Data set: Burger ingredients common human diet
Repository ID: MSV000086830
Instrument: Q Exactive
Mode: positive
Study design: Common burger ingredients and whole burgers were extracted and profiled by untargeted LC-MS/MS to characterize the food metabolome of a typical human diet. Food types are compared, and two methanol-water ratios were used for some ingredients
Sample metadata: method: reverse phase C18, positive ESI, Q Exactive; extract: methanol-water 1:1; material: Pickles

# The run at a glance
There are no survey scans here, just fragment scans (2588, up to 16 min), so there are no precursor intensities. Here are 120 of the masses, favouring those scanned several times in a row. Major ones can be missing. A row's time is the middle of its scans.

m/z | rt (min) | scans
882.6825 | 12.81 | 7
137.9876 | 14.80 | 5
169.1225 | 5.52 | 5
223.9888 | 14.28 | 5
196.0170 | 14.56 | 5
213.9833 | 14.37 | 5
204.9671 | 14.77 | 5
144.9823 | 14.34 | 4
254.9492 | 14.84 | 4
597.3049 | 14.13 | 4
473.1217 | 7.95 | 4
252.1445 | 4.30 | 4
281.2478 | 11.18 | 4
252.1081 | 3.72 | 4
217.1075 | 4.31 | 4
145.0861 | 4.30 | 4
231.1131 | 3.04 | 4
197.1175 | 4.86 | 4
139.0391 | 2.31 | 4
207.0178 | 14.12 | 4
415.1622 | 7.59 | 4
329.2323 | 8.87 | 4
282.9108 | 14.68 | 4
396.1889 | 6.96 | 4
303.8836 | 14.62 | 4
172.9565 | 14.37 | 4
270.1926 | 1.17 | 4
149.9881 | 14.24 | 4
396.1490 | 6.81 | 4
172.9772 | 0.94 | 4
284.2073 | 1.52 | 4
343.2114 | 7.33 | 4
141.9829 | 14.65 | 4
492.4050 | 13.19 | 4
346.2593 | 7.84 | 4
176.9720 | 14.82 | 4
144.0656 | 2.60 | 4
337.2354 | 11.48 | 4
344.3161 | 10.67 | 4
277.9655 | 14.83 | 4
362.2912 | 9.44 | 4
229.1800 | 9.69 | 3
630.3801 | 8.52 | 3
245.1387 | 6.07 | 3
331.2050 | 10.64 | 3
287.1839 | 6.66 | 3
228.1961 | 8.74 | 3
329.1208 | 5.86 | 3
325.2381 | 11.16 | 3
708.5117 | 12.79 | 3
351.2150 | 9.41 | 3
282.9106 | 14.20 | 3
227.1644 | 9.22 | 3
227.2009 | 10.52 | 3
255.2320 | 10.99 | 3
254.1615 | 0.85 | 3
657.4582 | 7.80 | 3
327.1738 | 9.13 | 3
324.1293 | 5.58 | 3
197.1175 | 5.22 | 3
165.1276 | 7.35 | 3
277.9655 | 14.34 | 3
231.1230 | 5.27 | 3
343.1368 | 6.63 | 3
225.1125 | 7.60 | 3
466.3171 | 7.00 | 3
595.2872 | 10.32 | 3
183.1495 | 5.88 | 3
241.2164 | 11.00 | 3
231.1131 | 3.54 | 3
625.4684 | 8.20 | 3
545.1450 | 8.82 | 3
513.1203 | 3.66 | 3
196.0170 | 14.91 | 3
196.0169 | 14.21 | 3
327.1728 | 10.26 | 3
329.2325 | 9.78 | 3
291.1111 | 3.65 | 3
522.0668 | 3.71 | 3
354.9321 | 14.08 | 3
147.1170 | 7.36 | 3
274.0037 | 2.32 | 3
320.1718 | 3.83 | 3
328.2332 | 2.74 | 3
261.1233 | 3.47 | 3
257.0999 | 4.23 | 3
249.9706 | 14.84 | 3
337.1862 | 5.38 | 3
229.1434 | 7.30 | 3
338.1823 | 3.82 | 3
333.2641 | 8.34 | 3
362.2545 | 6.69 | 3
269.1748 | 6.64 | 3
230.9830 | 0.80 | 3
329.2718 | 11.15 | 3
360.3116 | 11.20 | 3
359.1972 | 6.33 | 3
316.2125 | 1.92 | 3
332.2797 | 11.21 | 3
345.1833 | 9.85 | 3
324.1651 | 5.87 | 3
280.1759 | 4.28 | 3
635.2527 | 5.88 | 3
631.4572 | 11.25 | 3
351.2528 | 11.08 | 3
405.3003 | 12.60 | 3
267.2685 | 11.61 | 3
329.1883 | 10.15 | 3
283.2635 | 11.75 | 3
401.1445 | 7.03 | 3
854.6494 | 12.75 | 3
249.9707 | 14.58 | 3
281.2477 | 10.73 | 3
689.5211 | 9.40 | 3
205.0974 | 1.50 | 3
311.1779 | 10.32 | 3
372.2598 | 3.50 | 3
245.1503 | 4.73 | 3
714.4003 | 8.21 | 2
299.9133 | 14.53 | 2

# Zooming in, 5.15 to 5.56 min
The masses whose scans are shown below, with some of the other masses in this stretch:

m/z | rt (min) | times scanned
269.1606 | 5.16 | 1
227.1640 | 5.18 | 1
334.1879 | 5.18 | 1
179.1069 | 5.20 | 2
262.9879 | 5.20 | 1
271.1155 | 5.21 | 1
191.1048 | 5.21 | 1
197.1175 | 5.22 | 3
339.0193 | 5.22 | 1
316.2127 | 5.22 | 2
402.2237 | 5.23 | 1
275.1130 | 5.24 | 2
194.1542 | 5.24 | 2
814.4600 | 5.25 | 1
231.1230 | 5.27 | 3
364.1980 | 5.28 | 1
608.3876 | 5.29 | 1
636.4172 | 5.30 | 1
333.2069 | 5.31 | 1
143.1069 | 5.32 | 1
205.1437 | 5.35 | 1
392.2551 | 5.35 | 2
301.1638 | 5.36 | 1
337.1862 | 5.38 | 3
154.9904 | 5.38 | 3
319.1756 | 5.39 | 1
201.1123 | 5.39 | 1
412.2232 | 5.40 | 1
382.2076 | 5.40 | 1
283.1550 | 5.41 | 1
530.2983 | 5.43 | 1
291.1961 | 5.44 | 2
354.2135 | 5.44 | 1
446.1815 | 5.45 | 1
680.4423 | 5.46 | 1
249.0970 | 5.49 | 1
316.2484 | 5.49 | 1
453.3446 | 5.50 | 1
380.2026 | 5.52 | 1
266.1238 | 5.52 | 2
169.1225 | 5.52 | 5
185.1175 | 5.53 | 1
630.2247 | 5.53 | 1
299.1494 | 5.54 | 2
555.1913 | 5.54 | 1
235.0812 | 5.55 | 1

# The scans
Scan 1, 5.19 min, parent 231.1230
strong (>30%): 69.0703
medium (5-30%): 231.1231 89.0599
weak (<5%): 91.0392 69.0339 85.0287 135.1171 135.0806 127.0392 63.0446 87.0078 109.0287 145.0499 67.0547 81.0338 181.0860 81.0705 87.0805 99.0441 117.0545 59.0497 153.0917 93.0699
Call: The ion is C11H19O5+. (p = 0.99).
Peak formulas, by exact mass:
- m/z 69.0703 C5H9+
- m/z 89.0599 C4H9O2+
- m/z 91.0392 C3H7O3+
- m/z 231.1231 C11H19O5+ precursor

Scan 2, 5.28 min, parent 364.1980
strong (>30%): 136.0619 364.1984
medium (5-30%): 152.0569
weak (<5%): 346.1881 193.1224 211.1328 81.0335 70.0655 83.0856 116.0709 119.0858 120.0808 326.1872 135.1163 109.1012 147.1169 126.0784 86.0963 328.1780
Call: C17H26N5O4+; most likely C17H25N5O4 as [M+H]+. No structure assigned. (p = 0.71).
Peak formulas, by exact mass:
- m/z 136.0619 C5H6N5+
- m/z 152.0569 C5H6N5O+
- m/z 364.1984 C17H26N5O4+ precursor

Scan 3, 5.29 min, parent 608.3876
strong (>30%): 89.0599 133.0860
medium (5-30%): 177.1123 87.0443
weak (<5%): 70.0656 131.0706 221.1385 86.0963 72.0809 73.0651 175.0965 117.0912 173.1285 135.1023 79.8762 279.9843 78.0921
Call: C26H54O14, [M+NH4]+: HO-PEG13-OH or an isomer (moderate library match). C(COCCOCCOCCOCCOCCOCCOCCOCCOCCOCCOCCO)OCCO.
Peak formulas, by exact mass:
- m/z 73.0651 C4H9O+
- m/z 87.0443 C4H7O2+
- m/z 89.0599 C4H9O2+
- m/z 117.0912 C6H13O2+
- m/z 177.1123 C8H17O4+
- m/z 221.1385 C10H21O5+

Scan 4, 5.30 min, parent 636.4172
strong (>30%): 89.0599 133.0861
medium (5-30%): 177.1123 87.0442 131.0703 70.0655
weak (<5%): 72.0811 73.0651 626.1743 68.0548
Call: C28H62NO14+; most likely C28H58O14 as [M+NH4]+. No structure assigned. (p = 0.93). Class: Organooxygen compounds.
Peak formulas, by exact mass:
- m/z 87.0442 C4H7O2+
- m/z 89.0599 C4H9O2+
- m/z 131.0703 C6H11O3+
- m/z 177.1123 C8H17O4+
Ranked candidates for C28H58O14 [M+NH4]+:
- CCOCCOCCOCCOCCOCCOCCOCCOCCOCCOCCOCCOCCOCCO (19%)
- OCCOCCOCCOCCOCCOCCOCCCCOCCOCCOCCOCCOCCOCCO (in silico) (13%)
- none of these (68%)

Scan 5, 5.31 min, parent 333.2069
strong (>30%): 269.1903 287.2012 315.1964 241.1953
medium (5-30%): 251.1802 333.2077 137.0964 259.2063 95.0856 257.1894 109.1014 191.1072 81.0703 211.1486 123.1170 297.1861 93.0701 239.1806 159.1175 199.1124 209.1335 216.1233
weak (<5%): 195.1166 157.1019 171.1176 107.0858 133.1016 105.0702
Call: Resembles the [M+H]+ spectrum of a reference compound (C=CC1(C)CC(O)C2(CCC3C(C)(C(=O)O)CCCC3(C)C2=O)C1, m/z 335.2217); the precursor differs by -H2. So [M+H]+ of C20H28O4. Treat the relationship as a lead only.
Peak formulas, by exact mass:
- m/z 105.0702 C8H9+
- m/z 107.0858 C8H11+
- m/z 109.1014 C8H13+
- m/z 123.1170 C9H15+
- m/z 137.0964 C9H13O+
- m/z 157.1019 C12H13+
- m/z 159.1175 C12H15+
- m/z 171.1176 C13H15+
- m/z 191.1072 C12H15O2+
- m/z 211.1486 C16H19+
- m/z 241.1953 C18H25+
- m/z 251.1802 C19H23+
- m/z 269.1903 C19H25O+
- m/z 287.2012 C19H27O2+
- m/z 297.1861 C20H25O2+
- m/z 315.1964 C20H27O3+
- m/z 333.2077 C20H29O4+ precursor

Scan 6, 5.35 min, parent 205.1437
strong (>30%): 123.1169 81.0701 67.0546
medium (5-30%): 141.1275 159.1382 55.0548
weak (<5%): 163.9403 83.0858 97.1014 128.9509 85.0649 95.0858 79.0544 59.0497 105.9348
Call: C10H21O4+; most likely C10H20O4 as [M+H]+. No structure assigned. (p = 0.98).
Peak formulas, by exact mass:
- m/z 55.0548 C4H7+
- m/z 67.0546 C5H7+
- m/z 81.0701 C6H9+
- m/z 123.1169 C9H15+
- m/z 141.1275 C9H17O+
- m/z 159.1382 C9H19O2+
Ranked candidates for C10H20O4 [M+H]+:
- 2,10-dihydroxydecanoic acid, O=C(O)C(O)CCCCCCCCO (15%)
- none of these (85%)

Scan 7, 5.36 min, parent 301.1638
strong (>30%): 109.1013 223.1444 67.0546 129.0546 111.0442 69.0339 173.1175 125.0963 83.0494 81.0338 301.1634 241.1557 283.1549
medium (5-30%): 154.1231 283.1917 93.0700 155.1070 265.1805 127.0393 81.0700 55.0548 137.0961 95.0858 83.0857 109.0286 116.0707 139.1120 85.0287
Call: The ion is C15H25O6+. (p = 0.97).
Peak formulas, by exact mass:
- m/z 55.0548 C4H7+
- m/z 67.0546 C5H7+
- m/z 69.0339 C4H5O+
- m/z 81.0338 C5H5O+
- m/z 81.0700 C6H9+
- m/z 83.0494 C5H7O+
- m/z 83.0857 C6H11+
- m/z 85.0287 C4H5O2+
- m/z 93.0700 C7H9+
- m/z 95.0858 C7H11+
- m/z 109.0286 C6H5O2+
- m/z 109.1013 C8H13+
- m/z 111.0442 C6H7O2+
- m/z 125.0963 C8H13O+
- m/z 127.0393 C6H7O3+
- m/z 129.0546 C6H9O3+
- m/z 137.0961 C9H13O+
- m/z 139.1120 C9H15O+
- m/z 155.1070 C9H15O2+
- m/z 173.1175 C9H17O3+
- m/z 283.1549 C15H23O5+
- m/z 301.1634 C15H25O6+ precursor

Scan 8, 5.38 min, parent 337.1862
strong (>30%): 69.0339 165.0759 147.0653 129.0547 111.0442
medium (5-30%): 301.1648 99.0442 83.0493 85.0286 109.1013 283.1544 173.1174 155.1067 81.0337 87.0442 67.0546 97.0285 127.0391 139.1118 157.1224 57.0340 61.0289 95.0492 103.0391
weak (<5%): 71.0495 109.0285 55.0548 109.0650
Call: Ion formula probably C15H29O8+. (p = 0.58).
Peak formulas, by exact mass:
- m/z 57.0340 C3H5O+
- m/z 61.0289 C2H5O2+
- m/z 67.0546 C5H7+
- m/z 69.0339 C4H5O+
- m/z 71.0495 C4H7O+
- m/z 81.0337 C5H5O+
- m/z 83.0493 C5H7O+
- m/z 85.0286 C4H5O2+
- m/z 87.0442 C4H7O2+
- m/z 95.0492 C6H7O+
- m/z 97.0285 C5H5O2+
- m/z 99.0442 C5H7O2+
- m/z 103.0391 C4H7O3+
- m/z 109.0285 C6H5O2+
- m/z 109.1013 C8H13+
- m/z 111.0442 C6H7O2+
- m/z 127.0391 C6H7O3+
- m/z 129.0547 C6H9O3+
- m/z 139.1118 C9H15O+
- m/z 147.0653 C6H11O4+
- m/z 155.1067 C9H15O2+
- m/z 157.1224 C9H17O2+
- m/z 165.0759 C6H13O5+
- m/z 173.1174 C9H17O3+
- m/z 283.1544 C15H23O5+
- m/z 301.1648 C15H25O6+

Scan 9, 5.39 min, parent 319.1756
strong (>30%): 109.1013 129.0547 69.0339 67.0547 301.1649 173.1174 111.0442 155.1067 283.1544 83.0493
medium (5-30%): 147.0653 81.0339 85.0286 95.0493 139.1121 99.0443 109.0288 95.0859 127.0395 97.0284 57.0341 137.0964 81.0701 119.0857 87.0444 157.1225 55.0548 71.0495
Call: The ion is C15H27O7+. (p = 0.99).
Peak formulas, by exact mass:
- m/z 55.0548 C4H7+
- m/z 57.0341 C3H5O+
- m/z 67.0547 C5H7+
- m/z 69.0339 C4H5O+
- m/z 71.0495 C4H7O+
- m/z 81.0339 C5H5O+
- m/z 81.0701 C6H9+
- m/z 83.0493 C5H7O+
- m/z 85.0286 C4H5O2+
- m/z 87.0444 C4H7O2+
- m/z 95.0493 C6H7O+
- m/z 95.0859 C7H11+
- m/z 97.0284 C5H5O2+
- m/z 99.0443 C5H7O2+
- m/z 109.0288 C6H5O2+
- m/z 109.1013 C8H13+
- m/z 111.0442 C6H7O2+
- m/z 119.0857 C9H11+
- m/z 127.0395 C6H7O3+
- m/z 129.0547 C6H9O3+
- m/z 137.0964 C9H13O+
- m/z 139.1121 C9H15O+
- m/z 147.0653 C6H11O4+
- m/z 155.1067 C9H15O2+
- m/z 157.1225 C9H17O2+
- m/z 173.1174 C9H17O3+
- m/z 283.1544 C15H23O5+
- m/z 301.1649 C15H25O6+

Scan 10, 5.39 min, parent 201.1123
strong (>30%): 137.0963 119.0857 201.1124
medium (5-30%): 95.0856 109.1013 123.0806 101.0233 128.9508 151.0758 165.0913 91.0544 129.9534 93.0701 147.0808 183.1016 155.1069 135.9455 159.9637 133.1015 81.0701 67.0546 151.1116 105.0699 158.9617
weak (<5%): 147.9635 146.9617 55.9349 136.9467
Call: The ion is C10H17O4+. (p = 1.00).
Peak formulas, by exact mass:
- m/z 67.0546 C5H7+
- m/z 81.0701 C6H9+
- m/z 91.0544 C7H7+
- m/z 93.0701 C7H9+
- m/z 95.0856 C7H11+
- m/z 101.0233 C4H5O3+
- m/z 105.0699 C8H9+
- m/z 109.1013 C8H13+
- m/z 119.0857 C9H11+
- m/z 123.0806 C8H11O+
- m/z 137.0963 C9H13O+
- m/z 147.0808 C10H11O+
- m/z 151.0758 C9H11O2+
- m/z 155.1069 C9H15O2+
- m/z 165.0913 C10H13O2+
- m/z 183.1016 C10H15O3+
- m/z 201.1124 C10H17O4+ precursor

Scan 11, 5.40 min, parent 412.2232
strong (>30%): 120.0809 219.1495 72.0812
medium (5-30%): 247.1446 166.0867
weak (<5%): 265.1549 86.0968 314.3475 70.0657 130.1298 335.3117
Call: C23H30N3O4+; most likely C23H29N3O4 as [M+H]+. No structure assigned. (p = 1.00).
Peak formulas, by exact mass:
- m/z 72.0812 C4H10N+
- m/z 120.0809 C8H10N+
- m/z 166.0867 C9H12NO2+
- m/z 219.1495 C13H19N2O+
- m/z 247.1446 C14H19N2O2+
- m/z 265.1549 C14H21N2O3+

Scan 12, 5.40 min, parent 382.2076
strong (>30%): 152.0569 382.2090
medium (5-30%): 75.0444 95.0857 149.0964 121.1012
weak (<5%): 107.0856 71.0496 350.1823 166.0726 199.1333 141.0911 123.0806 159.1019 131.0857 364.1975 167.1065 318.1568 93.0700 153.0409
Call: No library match. Formula: undetermined. By mass alone: 149.0964 C10H13O+, 95.0857 C7H11+, 75.0444 C3H7O2+.

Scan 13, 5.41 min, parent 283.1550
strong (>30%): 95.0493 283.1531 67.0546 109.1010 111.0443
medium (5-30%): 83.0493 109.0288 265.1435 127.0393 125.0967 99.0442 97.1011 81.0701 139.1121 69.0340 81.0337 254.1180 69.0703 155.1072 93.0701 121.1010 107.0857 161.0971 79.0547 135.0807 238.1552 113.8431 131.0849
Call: The ion is C15H23O5+. (p = 0.98).
Peak formulas, by exact mass:
- m/z 67.0546 C5H7+
- m/z 69.0340 C4H5O+
- m/z 69.0703 C5H9+
- m/z 79.0547 C6H7+
- m/z 81.0337 C5H5O+
- m/z 81.0701 C6H9+
- m/z 83.0493 C5H7O+
- m/z 93.0701 C7H9+
- m/z 95.0493 C6H7O+
- m/z 97.1011 C7H13+
- m/z 99.0442 C5H7O2+
- m/z 107.0857 C8H11+
- m/z 109.0288 C6H5O2+
- m/z 109.1010 C8H13+
- m/z 111.0443 C6H7O2+
- m/z 125.0967 C8H13O+
- m/z 127.0393 C6H7O3+
- m/z 131.0849 C10H11+
- m/z 135.0807 C9H11O+
- m/z 139.1121 C9H15O+
- m/z 155.1072 C9H15O2+
- m/z 161.0971 C11H13O+
- m/z 265.1435 C15H21O4+
- m/z 283.1531 C15H23O5+ precursor

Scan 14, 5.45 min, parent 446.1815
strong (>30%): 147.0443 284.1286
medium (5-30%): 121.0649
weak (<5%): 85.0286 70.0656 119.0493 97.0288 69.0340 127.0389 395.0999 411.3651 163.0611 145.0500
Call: The ion is C23H28NO8+. (p = 1.00).
Peak formulas, by exact mass:
- m/z 121.0649 C8H9O+
- m/z 147.0443 C9H7O2+
- m/z 284.1286 C17H18NO3+

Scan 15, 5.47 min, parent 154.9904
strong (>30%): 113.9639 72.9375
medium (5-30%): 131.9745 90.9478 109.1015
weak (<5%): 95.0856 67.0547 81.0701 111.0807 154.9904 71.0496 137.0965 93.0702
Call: Likely inorganic or metal-containing ion. (p = 0.80)

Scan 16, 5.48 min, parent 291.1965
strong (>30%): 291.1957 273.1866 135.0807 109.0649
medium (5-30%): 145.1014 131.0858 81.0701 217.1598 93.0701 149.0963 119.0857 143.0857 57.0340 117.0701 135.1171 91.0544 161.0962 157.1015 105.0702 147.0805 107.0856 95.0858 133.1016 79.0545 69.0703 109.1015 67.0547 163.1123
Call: The ion is C18H27O3+. (p = 1.00).
Peak formulas, by exact mass:
- m/z 57.0340 C3H5O+
- m/z 67.0547 C5H7+
- m/z 69.0703 C5H9+
- m/z 79.0545 C6H7+
- m/z 81.0701 C6H9+
- m/z 91.0544 C7H7+
- m/z 93.0701 C7H9+
- m/z 95.0858 C7H11+
- m/z 105.0702 C8H9+
- m/z 107.0856 C8H11+
- m/z 109.0649 C7H9O+
- m/z 109.1015 C8H13+
- m/z 117.0701 C9H9+
- m/z 119.0857 C9H11+
- m/z 131.0858 C10H11+
- m/z 135.0807 C9H11O+
- m/z 143.0857 C11H11+
- m/z 145.1014 C11H13+
- m/z 147.0805 C10H11O+
- m/z 149.0963 C10H13O+
- m/z 157.1015 C12H13+
- m/z 161.0962 C11H13O+
- m/z 163.1123 C11H15O+
- m/z 217.1598 C15H21O+
- m/z 291.1957 C18H27O3+ precursor

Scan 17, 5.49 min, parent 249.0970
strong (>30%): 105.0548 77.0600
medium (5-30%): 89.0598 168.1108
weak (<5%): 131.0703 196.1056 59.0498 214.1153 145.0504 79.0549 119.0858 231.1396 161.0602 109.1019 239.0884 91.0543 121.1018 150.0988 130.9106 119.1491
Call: Ion formula probably C10H17O7+. (p = 0.74).
Peak formulas, by exact mass:
- m/z 77.0600 C3H9O2+
- m/z 89.0598 C4H9O2+
- m/z 105.0548 C4H9O3+
- m/z 131.0703 C6H11O3+

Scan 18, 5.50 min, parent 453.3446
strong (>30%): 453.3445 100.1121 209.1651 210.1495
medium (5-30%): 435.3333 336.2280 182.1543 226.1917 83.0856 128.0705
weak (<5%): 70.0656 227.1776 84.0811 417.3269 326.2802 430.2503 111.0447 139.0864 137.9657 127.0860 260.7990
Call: The ion is C24H45N4O4+. (p = 1.00). Class: Lactams.
Peak formulas, by exact mass:
- m/z 70.0656 C4H8N+
- m/z 83.0856 C6H11+
- m/z 84.0811 C5H10N+
- m/z 100.1121 C6H14N+
- m/z 111.0447 C6H7O2+
- m/z 127.0860 C6H11N2O+
- m/z 128.0705 C6H10NO2+
- m/z 139.0864 C7H11N2O+
- m/z 182.1543 C11H20NO+
- m/z 209.1651 C12H21N2O+
- m/z 210.1495 C12H20NO2+
- m/z 226.1917 C12H24N3O+
- m/z 326.2802 C18H36N3O2+
- m/z 336.2280 C18H30N3O3+
- m/z 435.3333 C24H43N4O3+
- m/z 453.3445 C24H45N4O4+ precursor

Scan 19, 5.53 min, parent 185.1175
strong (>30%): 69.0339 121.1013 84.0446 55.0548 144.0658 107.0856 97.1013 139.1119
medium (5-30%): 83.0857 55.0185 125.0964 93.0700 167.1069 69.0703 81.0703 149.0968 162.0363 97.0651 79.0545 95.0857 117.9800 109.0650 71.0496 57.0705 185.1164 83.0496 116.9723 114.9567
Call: C10H17O3+; most likely C10H16O3 as [M+H]+. No structure assigned. (p = 0.75).
Peak formulas, by exact mass:
- m/z 55.0185 C3H3O+
- m/z 55.0548 C4H7+
- m/z 57.0705 C4H9+
- m/z 69.0339 C4H5O+
- m/z 69.0703 C5H9+
- m/z 71.0496 C4H7O+
- m/z 79.0545 C6H7+
- m/z 81.0703 C6H9+
- m/z 83.0496 C5H7O+
- m/z 83.0857 C6H11+
- m/z 93.0700 C7H9+
- m/z 95.0857 C7H11+
- m/z 97.0651 C6H9O+
- m/z 97.1013 C7H13+
- m/z 107.0856 C8H11+
- m/z 109.0650 C7H9O+
- m/z 125.0964 C8H13O+
- m/z 139.1119 C9H15O+
- m/z 149.0968 C10H13O+
- m/z 167.1069 C10H15O2+
- m/z 185.1164 C10H17O3+ precursor

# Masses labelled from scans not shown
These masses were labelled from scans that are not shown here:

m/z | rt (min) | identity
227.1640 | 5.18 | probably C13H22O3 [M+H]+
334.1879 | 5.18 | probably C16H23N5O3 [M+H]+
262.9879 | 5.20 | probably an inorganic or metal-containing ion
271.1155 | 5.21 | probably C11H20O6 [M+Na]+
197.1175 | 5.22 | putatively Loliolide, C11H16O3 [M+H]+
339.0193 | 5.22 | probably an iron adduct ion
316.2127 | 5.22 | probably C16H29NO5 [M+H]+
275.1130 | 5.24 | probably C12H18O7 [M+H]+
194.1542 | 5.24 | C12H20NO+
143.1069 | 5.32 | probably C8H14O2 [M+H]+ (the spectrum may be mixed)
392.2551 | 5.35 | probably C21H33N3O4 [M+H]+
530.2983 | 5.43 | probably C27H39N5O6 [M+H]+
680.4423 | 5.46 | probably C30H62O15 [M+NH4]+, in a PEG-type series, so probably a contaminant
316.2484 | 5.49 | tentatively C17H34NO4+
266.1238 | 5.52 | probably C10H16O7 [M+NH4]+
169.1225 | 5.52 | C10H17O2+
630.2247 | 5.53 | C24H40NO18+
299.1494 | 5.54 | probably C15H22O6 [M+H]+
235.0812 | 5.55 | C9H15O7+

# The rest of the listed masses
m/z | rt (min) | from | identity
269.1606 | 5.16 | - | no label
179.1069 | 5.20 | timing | probably [M+H-H2O]+ of the molecule that gives 197.1175 (putatively Loliolide)
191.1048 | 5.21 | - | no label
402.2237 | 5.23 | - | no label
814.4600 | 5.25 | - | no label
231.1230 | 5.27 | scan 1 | C11H19O5+
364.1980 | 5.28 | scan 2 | probably C17H25N5O4 [M+H]+
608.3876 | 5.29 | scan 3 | tentatively HO-PEG13-OH or an isomer, C26H54O14 [M+NH4]+, usually a lab contaminant
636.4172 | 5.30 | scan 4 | probably C28H58O14 [M+NH4]+, in a PEG-type series, so probably a contaminant
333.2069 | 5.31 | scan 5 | probably C20H28O4 [M+H]+
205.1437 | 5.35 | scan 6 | probably C10H20O4 [M+H]+
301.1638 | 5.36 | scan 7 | C15H25O6+
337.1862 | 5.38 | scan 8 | tentatively C15H29O8+
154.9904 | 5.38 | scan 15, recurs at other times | probably an inorganic or metal-containing ion (perhaps background, or a peak's tail)
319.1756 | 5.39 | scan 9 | C15H27O7+
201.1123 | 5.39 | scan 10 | C10H17O4+
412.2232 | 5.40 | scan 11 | probably C23H29N3O4 [M+H]+
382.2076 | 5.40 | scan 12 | no label
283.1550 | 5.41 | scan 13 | C15H23O5+
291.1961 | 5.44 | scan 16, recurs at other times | C18H27O3+ (perhaps background, or a peak's tail)
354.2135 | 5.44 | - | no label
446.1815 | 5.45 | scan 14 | C23H28NO8+
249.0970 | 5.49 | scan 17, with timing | probably [M+H]+ of the molecule that gives 266.1238 (C10H16O7)
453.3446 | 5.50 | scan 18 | C24H45N4O4+
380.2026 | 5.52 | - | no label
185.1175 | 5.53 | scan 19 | probably C10H16O3 [M+H]+
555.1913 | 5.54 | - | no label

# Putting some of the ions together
- At 5.22 min, 2 masses probably come from one molecule, putatively Loliolide (C11H16O3): 197.1175 [M+H]+ and 179.1069 [M+H-H2O]+.
- At 5.52 min, 2 masses probably come from one molecule, C10H16O7: 266.1238 [M+NH4]+ and 249.0970 [M+H]+.